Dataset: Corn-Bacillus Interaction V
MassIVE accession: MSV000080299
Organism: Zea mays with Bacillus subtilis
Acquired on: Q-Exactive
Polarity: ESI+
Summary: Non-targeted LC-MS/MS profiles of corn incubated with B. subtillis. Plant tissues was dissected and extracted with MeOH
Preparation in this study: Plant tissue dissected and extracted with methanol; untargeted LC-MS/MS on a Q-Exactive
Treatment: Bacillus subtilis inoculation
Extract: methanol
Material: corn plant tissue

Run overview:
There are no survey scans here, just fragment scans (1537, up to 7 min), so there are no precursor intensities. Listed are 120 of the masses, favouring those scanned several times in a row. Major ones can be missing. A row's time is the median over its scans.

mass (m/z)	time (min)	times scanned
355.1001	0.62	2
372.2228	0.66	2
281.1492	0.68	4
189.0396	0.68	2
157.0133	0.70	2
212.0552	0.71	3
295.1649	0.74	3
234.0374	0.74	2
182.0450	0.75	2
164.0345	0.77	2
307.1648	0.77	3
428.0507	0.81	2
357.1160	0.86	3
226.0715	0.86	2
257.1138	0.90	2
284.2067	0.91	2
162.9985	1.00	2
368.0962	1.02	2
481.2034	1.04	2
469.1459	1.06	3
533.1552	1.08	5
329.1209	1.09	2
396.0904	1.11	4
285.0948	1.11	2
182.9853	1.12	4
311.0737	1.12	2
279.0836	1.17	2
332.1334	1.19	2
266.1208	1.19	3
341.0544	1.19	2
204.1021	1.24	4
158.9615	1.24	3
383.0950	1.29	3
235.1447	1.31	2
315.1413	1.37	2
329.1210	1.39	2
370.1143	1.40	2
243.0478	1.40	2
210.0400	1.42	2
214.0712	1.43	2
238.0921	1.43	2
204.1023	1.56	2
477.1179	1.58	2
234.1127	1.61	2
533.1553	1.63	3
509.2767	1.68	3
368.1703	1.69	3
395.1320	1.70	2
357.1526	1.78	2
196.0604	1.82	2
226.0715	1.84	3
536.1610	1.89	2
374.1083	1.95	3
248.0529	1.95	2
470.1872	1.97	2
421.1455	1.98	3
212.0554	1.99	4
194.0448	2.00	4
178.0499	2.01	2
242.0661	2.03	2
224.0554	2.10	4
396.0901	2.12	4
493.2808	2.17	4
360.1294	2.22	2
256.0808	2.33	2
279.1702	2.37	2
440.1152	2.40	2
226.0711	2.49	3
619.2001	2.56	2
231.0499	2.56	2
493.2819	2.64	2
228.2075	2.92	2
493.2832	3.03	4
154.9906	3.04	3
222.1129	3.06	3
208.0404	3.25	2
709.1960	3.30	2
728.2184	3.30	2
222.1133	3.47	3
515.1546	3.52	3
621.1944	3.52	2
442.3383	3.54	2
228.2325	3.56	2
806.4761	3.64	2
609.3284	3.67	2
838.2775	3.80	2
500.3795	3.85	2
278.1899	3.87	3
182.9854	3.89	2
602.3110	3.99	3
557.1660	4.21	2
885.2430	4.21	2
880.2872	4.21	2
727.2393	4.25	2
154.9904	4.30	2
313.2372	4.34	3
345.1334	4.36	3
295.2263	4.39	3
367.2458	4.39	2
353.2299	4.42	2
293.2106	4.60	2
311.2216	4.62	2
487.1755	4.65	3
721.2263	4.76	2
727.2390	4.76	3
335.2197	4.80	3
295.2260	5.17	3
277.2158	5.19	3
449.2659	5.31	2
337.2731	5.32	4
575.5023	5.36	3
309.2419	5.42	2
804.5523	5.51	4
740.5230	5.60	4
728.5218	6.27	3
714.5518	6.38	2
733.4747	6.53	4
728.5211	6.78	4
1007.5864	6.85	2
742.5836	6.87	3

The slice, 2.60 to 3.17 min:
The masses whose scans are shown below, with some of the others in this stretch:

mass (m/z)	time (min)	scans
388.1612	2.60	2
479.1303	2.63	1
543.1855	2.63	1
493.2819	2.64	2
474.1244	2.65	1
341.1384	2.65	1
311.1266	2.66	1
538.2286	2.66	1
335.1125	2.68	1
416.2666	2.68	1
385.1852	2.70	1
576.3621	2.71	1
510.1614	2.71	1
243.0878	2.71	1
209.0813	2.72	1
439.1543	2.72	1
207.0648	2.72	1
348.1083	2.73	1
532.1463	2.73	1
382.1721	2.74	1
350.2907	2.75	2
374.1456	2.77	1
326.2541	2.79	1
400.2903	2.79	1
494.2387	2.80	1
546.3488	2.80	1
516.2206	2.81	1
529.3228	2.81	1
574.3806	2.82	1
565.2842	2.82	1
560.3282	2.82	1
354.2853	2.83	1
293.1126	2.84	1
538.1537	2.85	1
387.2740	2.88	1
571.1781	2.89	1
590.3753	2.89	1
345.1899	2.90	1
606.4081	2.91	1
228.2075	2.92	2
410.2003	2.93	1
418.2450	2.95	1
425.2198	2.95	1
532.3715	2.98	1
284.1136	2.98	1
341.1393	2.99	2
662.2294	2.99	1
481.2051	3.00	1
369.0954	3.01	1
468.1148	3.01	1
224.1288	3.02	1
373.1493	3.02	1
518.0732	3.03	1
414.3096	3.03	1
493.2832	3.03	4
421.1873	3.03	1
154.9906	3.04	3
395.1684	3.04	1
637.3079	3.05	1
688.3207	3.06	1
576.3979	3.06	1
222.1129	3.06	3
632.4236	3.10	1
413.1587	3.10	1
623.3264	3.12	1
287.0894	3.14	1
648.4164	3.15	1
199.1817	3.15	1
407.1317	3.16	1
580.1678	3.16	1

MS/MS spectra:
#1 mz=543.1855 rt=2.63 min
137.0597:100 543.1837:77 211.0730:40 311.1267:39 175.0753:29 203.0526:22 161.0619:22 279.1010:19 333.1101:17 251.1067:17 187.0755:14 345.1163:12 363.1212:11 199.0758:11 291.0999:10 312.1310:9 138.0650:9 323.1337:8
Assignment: [M+Na]+ of C26H32O11; a weak lead is COc1cc(C2Oc3c(OC)cc(C=CCOC4OC(CO)C(O)C(O)C4O)cc3C2CO)ccc1O or something close to it. Likely class: 2-arylbenzofuran flavonoids.
Structure candidates for C26H32O11 [M+Na]+, most likely first:
  COc1cc(C2Oc3c(OC)cc(C=CCOC4OC(CO)C(O)C(O)C4O)cc3C2CO)ccc1O (0.35)
  Dehydrodiconiferyl alcohol 4-O-beta-D-glucopyranoside, COc1cc(C2Oc3c(OC)cc(C=CCO)cc3C2CO)ccc1OC1OC(CO)C(O)C(O)C1O (0.08)
  not listed (0.57)
Assigned peaks:
  m/z 543.1837 precursor
  m/z 363.1212 C20H20NaO5+
  m/z 333.1101 C19H18NaO4+
  m/z 323.1337 C13H23O9+
  m/z 279.1010 C18H15O3+
  m/z 251.1067 C17H15O2+
  m/z 211.0730 C12H12NaO2+
  m/z 203.0526 C6H12NaO6+
  m/z 199.0758 C13H11O2+
  m/z 187.0755 C12H11O2+
  m/z 175.0753 C11H11O2+
  m/z 137.0597 C8H9O2+

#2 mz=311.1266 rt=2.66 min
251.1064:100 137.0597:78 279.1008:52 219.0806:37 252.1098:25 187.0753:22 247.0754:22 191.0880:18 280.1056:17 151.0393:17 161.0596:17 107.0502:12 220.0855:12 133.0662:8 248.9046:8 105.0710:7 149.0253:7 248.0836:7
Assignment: Ion formula probably C19H19O4+. This scan alone may not settle the call.
Assigned peaks:
  m/z 279.1008 C18H15O3+ (CH4O lost)
  m/z 251.1064 C17H15O2+ (C2H4O2 lost)
  m/z 247.0754 C17H11O2+
  m/z 219.0806 C16H11O+ (C3H8O3 lost)
  m/z 187.0753 C12H11O2+
  m/z 161.0596 C10H9O2+
  m/z 151.0393 C8H7O3+
  m/z 137.0597 C8H9O2+

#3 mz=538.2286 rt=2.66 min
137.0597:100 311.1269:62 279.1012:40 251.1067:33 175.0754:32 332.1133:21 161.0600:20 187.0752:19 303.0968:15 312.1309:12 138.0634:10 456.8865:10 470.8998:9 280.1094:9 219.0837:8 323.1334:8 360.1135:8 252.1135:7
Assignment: Elutes with scan 1, and together they fit one molecule, C26H32O11, as [M+Na]+ there and [M+NH4]+ here. That would make the ion C26H36NO11+.
Assigned peaks:
  m/z 332.1133 C17H18NO6+
  m/z 323.1334 C13H23O9+
  m/z 311.1269 C19H19O4+
  m/z 279.1012 C18H15O3+
  m/z 251.1067 C17H15O2+
  m/z 187.0752 C12H11O2+
  m/z 175.0754 C11H11O2+
  m/z 161.0600 C10H9O2+
  m/z 137.0597 C8H9O2+

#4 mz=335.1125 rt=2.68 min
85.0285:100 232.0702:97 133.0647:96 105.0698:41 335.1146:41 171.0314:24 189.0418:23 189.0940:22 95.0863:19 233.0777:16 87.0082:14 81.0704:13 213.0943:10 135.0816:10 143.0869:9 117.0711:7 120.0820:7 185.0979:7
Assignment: Ion formula probably C17H19O7+. Another ion of the same compound would help confirm this.
Assigned peaks:
  m/z 335.1146 precursor
  m/z 133.0647 C9H9O+
  m/z 105.0698 C8H9+
  m/z 95.0863 C7H11+
  m/z 87.0082 C3H3O3+
  m/z 85.0285 C4H5O2+
  m/z 81.0704 C6H9+

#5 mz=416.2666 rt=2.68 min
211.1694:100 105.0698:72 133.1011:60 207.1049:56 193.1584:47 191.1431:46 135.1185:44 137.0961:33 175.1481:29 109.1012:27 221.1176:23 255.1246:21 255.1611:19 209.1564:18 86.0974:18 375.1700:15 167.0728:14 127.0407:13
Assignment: The ion is C21H38NO7+.
Assigned peaks:
  m/z 221.1176 C13H17O3+
  m/z 211.1694 C13H23O2+
  m/z 207.1049 C15H13N+•
  m/z 193.1584 C13H21O+
  m/z 191.1431 C13H19O+
  m/z 175.1481 C13H19+
  m/z 167.0728 C12H9N+•
  m/z 137.0961 C9H13O+
  m/z 133.1011 C10H13+
  m/z 109.1012 C8H13+
  m/z 105.0698 C8H9+

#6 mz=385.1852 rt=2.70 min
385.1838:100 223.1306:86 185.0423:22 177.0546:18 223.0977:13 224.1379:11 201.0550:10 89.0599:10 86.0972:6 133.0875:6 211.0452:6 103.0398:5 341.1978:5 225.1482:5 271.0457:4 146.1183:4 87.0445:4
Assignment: Ion C17H30NaO8+, likely [M+Na]+ of C17H30O8; structure open. Likely class: Fatty Acyls.
Assigned peaks:
  m/z 385.1838 precursor
  m/z 225.1482 C13H21O3+
  m/z 223.1306 C11H20NaO3+
  m/z 211.0452 C6H11O8+
  m/z 201.0550 C12H9O3+
  m/z 185.0423 C6H10NaO5+
  m/z 177.0546 C10H9O3+
  m/z 103.0398 C4H7O3+
  m/z 89.0599 C4H9O2+
  m/z 87.0445 C4H7O2+

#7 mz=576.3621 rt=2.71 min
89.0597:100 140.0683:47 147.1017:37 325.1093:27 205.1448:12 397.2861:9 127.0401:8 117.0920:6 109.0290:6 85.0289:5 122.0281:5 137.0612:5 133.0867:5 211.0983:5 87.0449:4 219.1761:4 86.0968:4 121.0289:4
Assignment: By mass alone: 147.1017 C7H15O3+, 109.0290 C6H5O2+, 89.0597 C4H9O2+, 85.0289 C4H5O2+. Possible markers: 89.0597 (polyethylene glycol unit). No confident formula. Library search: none.

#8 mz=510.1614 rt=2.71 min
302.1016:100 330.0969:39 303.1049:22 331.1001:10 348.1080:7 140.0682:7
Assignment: Ion C23H28NO12+, likely [M+H]+ of C23H27NO12; structure open.
Assigned peaks:
  m/z 348.1080 C17H18NO7+
  m/z 330.0969 C17H16NO6+
  m/z 302.1016 C16H16NO5+

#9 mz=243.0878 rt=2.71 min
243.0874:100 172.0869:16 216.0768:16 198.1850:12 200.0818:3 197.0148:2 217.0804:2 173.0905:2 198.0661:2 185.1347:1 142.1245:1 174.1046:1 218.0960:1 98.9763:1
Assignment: [M+H]+ of C12H10N4O2, probably lumichrome, Cc1cc2nc3[nH]c(=O)[nH]c(=O)c3nc2cc1C. Likely class: Pteridines and derivatives.
Structure candidates for C12H10N4O2 [M+H]+, most likely first:
  lumichrome, Cc1cc2nc3[nH]c(=O)[nH]c(=O)c3nc2cc1C (0.89)
  not listed (0.11)
Assigned peaks:
  m/z 243.0874 precursor
  m/z 216.0768 C11H10N3O2+ (HCN lost)
  m/z 200.0818 C11H10N3O+ (HNCO lost)
  m/z 198.0661 C11H8N3O+ (CH3NO lost)
  m/z 172.0869 C10H10N3+ (C2HNO2 lost)

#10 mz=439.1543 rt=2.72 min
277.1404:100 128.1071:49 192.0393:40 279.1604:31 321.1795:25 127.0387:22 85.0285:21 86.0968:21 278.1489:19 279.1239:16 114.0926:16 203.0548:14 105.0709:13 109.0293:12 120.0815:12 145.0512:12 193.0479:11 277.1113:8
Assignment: By mass alone: 128.1071 C7H14NO+, 120.0815 C8H10N+, 109.0293 C6H5O2+, 86.0968 C5H12N+, 85.0285 C4H5O2+. Possible markers: 86.0968 (leucine or isoleucine immonium). No confident formula. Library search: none.

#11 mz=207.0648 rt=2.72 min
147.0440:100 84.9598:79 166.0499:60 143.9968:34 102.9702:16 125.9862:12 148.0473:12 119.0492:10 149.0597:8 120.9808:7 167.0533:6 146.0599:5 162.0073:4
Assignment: Probably not a sample metabolite as such: calcium adduct ion, CaC5H15N2O4+.

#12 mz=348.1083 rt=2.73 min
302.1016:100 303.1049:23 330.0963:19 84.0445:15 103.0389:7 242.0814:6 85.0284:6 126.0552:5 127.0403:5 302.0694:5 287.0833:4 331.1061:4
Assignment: The ion is C17H18NO7+. This scan alone may not settle the call.
Assigned peaks:
  m/z 330.0963 C17H16NO6+ (H2O lost)
  m/z 302.1016 C16H16NO5+ (CH2O2 lost)
  m/z 242.0814 C14H12NO3+
  m/z 126.0552 C6H8NO2+
  m/z 103.0389 C4H7O3+
  m/z 85.0284 C4H5O2+
  m/z 84.0445 C4H6NO+

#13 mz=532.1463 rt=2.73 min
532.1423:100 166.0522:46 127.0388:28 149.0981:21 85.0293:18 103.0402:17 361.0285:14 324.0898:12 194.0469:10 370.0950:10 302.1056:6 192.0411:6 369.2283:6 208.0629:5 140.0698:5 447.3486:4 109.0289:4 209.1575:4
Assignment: Ion formula probably C23H27NNaO12+. Another ion of the same compound would help confirm this.
Assigned peaks:
  m/z 532.1423 precursor
  m/z 361.0285 C12H11NO12+•
  m/z 324.0898 C9H19NNaO10+
  m/z 192.0411 C11H7NNaO+
  m/z 140.0698 C7H10NO2+
  m/z 127.0388 C6H7O3+
  m/z 109.0289 C6H5O2+
  m/z 85.0293 C4H5O2+

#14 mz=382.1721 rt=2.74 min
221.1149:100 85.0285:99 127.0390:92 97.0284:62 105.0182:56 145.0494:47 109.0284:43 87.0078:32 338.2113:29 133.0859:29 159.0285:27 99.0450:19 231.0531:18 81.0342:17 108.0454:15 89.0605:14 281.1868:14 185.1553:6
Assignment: Ion C15H28NO10+, likely [M+NH4]+ of C15H24O10; structure open.
Assigned peaks:
  m/z 159.0285 C6H7O5+
  m/z 145.0494 C6H9O4+
  m/z 133.0859 C6H13O3+
  m/z 127.0390 C6H7O3+
  m/z 109.0284 C6H5O2+
  m/z 105.0182 C3H5O4+
  m/z 99.0450 C5H7O2+
  m/z 97.0284 C5H5O2+
  m/z 89.0605 C4H9O2+
  m/z 87.0078 C3H3O3+
  m/z 85.0285 C4H5O2+
  m/z 81.0342 C5H5O+

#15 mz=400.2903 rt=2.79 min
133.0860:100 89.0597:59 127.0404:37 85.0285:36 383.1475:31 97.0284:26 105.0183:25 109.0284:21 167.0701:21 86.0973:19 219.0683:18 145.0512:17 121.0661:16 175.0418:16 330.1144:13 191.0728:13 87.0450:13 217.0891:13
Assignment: Ion C18H42NO8+, likely [M+NH4]+ of C18H38O8; structure open. Likely class: Organooxygen compounds. This scan alone may not settle the call.
Structure candidates for C18H38O8 [M+NH4]+, most likely first:
  CC(O)COC(C)COC(C)COC(C)COCCOCCOCCO (in silico) (0.07)
  CC(CO)OCC(C)OCC(C)OCC(C)OCCOCCOCCO (in silico) (0.05)
  not listed (0.88)
Assigned peaks:
  m/z 167.0701 C9H11O3+
  m/z 133.0860 C6H13O3+
  m/z 109.0284 C6H5O2+
  m/z 105.0183 C3H5O4+
  m/z 97.0284 C5H5O2+
  m/z 89.0597 C4H9O2+
  m/z 87.0450 C4H7O2+
  m/z 85.0285 C4H5O2+

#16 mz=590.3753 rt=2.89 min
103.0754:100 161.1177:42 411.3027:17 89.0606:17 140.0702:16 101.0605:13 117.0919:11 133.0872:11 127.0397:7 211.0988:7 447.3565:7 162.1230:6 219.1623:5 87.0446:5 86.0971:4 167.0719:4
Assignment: By mass alone: 161.1177 C8H17O3+, 127.0397 C6H7O3+, 117.0919 C6H13O2+, 101.0605 C5H9O2+, 89.0606 C4H9O2+, 87.0446 C4H7O2+. Possible markers: 89.0606 (polyethylene glycol unit). No confident formula. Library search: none.

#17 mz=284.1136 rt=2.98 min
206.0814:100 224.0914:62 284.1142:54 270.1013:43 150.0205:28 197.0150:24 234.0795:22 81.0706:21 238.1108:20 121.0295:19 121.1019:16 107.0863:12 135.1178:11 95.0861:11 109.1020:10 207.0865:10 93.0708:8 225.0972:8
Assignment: Ion formula probably C13H18NO6+.
Assigned peaks:
  m/z 284.1142 precursor
  m/z 224.0914 C11H14NO4+ (C2H4O2 lost)
  m/z 206.0814 C11H12NO3+ (C2H6O3 lost)
  m/z 121.1019 C9H13+
  m/z 109.1020 C8H13+
  m/z 107.0863 C8H11+
  m/z 95.0861 C7H11+
  m/z 93.0708 C7H9+
  m/z 81.0706 C6H9+

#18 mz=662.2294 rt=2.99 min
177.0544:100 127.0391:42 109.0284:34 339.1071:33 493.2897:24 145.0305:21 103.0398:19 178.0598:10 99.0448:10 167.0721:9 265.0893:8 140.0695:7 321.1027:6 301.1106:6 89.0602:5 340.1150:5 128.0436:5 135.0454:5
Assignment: [M+NH4]+ of C28H36O17; a weak lead is COc1cc(C=CC(=O)OC2C(O)C(CO)OC2(COC(C)=O)OC2OC(COC(C)=O)C(O)C(O)C2OC(C)=O)ccc1O or something close to it. Likely class: Carboxylic acids and derivatives.
Assigned peaks:
  m/z 339.1071 C16H19O8+
  m/z 321.1027 C9H21O12+
  m/z 177.0544 C10H9O3+
  m/z 127.0391 C6H7O3+
  m/z 109.0284 C6H5O2+
  m/z 103.0398 C4H7O3+
  m/z 99.0448 C5H7O2+
  m/z 89.0602 C4H9O2+

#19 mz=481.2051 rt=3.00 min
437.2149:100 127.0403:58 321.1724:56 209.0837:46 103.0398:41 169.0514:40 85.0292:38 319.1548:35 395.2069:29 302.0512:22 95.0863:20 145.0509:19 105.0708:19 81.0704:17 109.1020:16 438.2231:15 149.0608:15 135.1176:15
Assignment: Precursor loses CO2 to 437.2149. By mass alone: 135.1176 C10H15+, 109.1020 C8H13+, 103.0398 C4H7O3+, 95.0863 C7H11+, 85.0292 C4H5O2+, 81.0704 C6H9+. No confident formula. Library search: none.

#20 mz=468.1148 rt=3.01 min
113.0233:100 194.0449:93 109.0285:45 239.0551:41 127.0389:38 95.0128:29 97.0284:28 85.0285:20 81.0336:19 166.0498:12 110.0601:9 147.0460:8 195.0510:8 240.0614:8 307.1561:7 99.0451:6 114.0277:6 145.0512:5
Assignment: Ion formula probably C20H22NO12+.
Structure candidates for C20H21NO12 [M+H]+, most likely first:
  COc1ccc2c(c1)OC(OC1OC(COC(=O)c3ccco3)C(O)C(O)C1O)C(=O)N2O (in silico) (0.14)
  not listed (0.86)
Assigned peaks:
  m/z 239.0551 C11H11O6+
  m/z 194.0449 C9H8NO4+
  m/z 166.0498 C8H8NO3+
  m/z 127.0389 C6H7O3+
  m/z 113.0233 C5H5O3+
  m/z 110.0601 C6H8NO+
  m/z 109.0285 C6H5O2+
  m/z 97.0284 C5H5O2+
  m/z 95.0128 C5H3O2+
  m/z 85.0285 C4H5O2+
  m/z 81.0336 C5H5O+

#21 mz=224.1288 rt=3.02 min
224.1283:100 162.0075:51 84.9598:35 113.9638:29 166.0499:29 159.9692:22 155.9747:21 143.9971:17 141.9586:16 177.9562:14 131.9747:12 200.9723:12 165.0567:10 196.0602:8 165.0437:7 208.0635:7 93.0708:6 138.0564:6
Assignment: Ion formula probably C12H18NO3+. This spectrum alone may not be enough to confirm it. Much of the strong signal is not assigned to this ion.

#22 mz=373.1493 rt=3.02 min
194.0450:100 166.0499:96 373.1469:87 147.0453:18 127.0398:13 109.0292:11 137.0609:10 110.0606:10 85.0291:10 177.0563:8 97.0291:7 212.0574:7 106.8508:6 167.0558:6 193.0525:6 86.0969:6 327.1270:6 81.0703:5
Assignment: By mass alone: 127.0398 C6H7O3+, 110.0606 C6H8NO+, 109.0292 C6H5O2+, 97.0291 C5H5O2+, 86.0969 C5H12N+, 85.0291 C4H5O2+, 81.0703 C6H9+. No confident formula. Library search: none.

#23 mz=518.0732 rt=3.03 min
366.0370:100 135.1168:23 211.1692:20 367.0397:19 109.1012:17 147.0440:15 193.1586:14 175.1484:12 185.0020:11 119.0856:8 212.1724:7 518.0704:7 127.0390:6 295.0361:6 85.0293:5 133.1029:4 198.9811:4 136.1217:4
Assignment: By mass alone: 135.1168 C10H15+, 119.0856 C9H11+, 109.1012 C8H13+. No confident formula. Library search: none.

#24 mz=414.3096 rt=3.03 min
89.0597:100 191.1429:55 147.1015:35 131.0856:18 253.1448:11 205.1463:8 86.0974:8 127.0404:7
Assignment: By mass alone: 131.0856 C10H11+, 89.0597 C4H9O2+, 86.0974 C5H12N+. Possible markers: 89.0597 (polyethylene glycol unit). No confident formula. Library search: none.

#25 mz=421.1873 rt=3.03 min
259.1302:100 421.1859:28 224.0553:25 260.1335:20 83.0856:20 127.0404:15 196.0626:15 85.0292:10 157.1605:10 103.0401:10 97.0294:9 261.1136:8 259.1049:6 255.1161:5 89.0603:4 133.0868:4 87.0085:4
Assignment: By mass alone: 85.0292 C4H5O2+, 83.0856 C6H11+. No confident formula. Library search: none.

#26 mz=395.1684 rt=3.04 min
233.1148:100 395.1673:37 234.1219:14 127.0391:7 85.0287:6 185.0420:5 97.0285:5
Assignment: Ion formula probably C18H28NaO8+.
Assigned peaks:
  m/z 395.1673 precursor
  m/z 233.1148 C12H18NaO3+
  m/z 185.0420 C6H10NaO5+
  m/z 127.0391 C6H7O3+
  m/z 97.0285 C5H5O2+
  m/z 85.0287 C4H5O2+

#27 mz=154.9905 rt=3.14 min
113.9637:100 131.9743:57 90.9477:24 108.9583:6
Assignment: Likely inorganic or metal-containing ion.

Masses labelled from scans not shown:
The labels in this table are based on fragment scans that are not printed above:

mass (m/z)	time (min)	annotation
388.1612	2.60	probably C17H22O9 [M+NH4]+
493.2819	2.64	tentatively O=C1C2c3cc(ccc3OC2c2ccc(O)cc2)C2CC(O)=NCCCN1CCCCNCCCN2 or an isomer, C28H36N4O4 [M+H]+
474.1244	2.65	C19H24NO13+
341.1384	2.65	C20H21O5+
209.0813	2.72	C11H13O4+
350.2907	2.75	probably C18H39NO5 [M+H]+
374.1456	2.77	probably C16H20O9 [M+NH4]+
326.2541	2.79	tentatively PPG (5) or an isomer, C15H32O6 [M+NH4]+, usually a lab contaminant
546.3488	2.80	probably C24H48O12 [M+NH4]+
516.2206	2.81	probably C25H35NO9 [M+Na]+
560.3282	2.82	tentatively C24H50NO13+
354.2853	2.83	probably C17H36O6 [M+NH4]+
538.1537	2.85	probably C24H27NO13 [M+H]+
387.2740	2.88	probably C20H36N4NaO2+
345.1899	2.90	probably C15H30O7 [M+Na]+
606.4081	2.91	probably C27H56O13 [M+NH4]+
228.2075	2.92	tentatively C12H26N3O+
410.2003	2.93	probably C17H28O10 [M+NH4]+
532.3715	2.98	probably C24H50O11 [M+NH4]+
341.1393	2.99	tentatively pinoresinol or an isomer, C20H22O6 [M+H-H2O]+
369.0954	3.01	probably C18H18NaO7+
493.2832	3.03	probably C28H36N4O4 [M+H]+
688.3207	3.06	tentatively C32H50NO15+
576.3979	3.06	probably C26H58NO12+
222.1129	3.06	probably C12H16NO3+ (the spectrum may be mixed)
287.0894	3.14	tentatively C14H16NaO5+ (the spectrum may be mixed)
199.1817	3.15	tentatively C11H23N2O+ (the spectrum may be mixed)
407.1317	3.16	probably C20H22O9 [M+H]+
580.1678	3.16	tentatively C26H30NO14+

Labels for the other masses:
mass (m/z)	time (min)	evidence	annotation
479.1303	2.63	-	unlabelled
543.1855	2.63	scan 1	tentatively COc1cc(C2Oc3c(OC)cc(C=CCOC4OC(CO)C(O)C(O)C4O)cc3C2CO)ccc1O or an isomer, C26H32O11 [M+Na]+
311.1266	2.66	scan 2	tentatively C19H19O4+
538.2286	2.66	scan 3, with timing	probably [M+NH4]+ of the molecule that gives 543.1855 (C26H32O11)
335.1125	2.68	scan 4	tentatively C17H19O7+
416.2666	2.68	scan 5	C21H38NO7+
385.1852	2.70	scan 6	probably C17H30O8 [M+Na]+
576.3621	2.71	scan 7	unlabelled
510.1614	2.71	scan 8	probably C23H27NO12 [M+H]+
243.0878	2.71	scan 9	likely lumichrome, C12H10N4O2 [M+H]+
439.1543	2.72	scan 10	unlabelled
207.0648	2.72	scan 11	probably a calcium adduct ion
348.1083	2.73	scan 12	probably C17H18NO7+
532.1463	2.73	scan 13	tentatively C23H27NNaO12+
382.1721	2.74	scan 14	probably C15H24O10 [M+NH4]+
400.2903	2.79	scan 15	probably C18H38O8 [M+NH4]+
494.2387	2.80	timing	probably [M+H]+ of the molecule that gives 516.2206 (C25H35NO9)
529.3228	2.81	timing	probably [M+H]+ of the molecule that gives 546.3488 (C24H48O12)
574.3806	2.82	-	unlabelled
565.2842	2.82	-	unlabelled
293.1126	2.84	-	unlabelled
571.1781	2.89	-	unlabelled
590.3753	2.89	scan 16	unlabelled
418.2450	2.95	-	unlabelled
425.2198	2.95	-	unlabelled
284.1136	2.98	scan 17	tentatively C13H18NO6+
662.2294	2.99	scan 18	tentatively COc1cc(C=CC(=O)OC2C(O)C(CO)OC2(COC(C)=O)OC2OC(COC(C)=O)C(O)C(O)C2OC(C)=O)ccc1O or an isomer, C28H36O17 [M+NH4]+
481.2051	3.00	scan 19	unlabelled
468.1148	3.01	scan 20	tentatively C20H22NO12+
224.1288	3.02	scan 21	tentatively C12H18NO3+ (the spectrum may be mixed)
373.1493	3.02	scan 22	unlabelled
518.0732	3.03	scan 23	unlabelled
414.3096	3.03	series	probably an ethoxylated polymer, one of a series with steps of C2H4O
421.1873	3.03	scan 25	unlabelled
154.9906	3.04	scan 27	probably an inorganic or metal-containing ion
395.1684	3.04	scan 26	tentatively C18H28NaO8+
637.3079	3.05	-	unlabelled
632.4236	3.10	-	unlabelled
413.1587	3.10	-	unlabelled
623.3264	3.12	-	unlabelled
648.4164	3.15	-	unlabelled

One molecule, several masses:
- At 2.63 min, 2 masses probably come from one molecule, tentatively COc1cc(C2Oc3c(OC)cc(C=CCOC4OC(CO)C(O)C(O)C4O)cc3C2CO)ccc1O or an isomer (C26H32O11): 543.1855 [M+Na]+ and 538.2286 [M+NH4]+.
- At 2.80 min, 2 masses probably come from one molecule, C24H48O12: 546.3488 [M+NH4]+ and 529.3228 [M+H]+.
- At 2.81 min, 2 masses probably come from one molecule, C25H35NO9: 516.2206 [M+Na]+ and 494.2387 [M+H]+.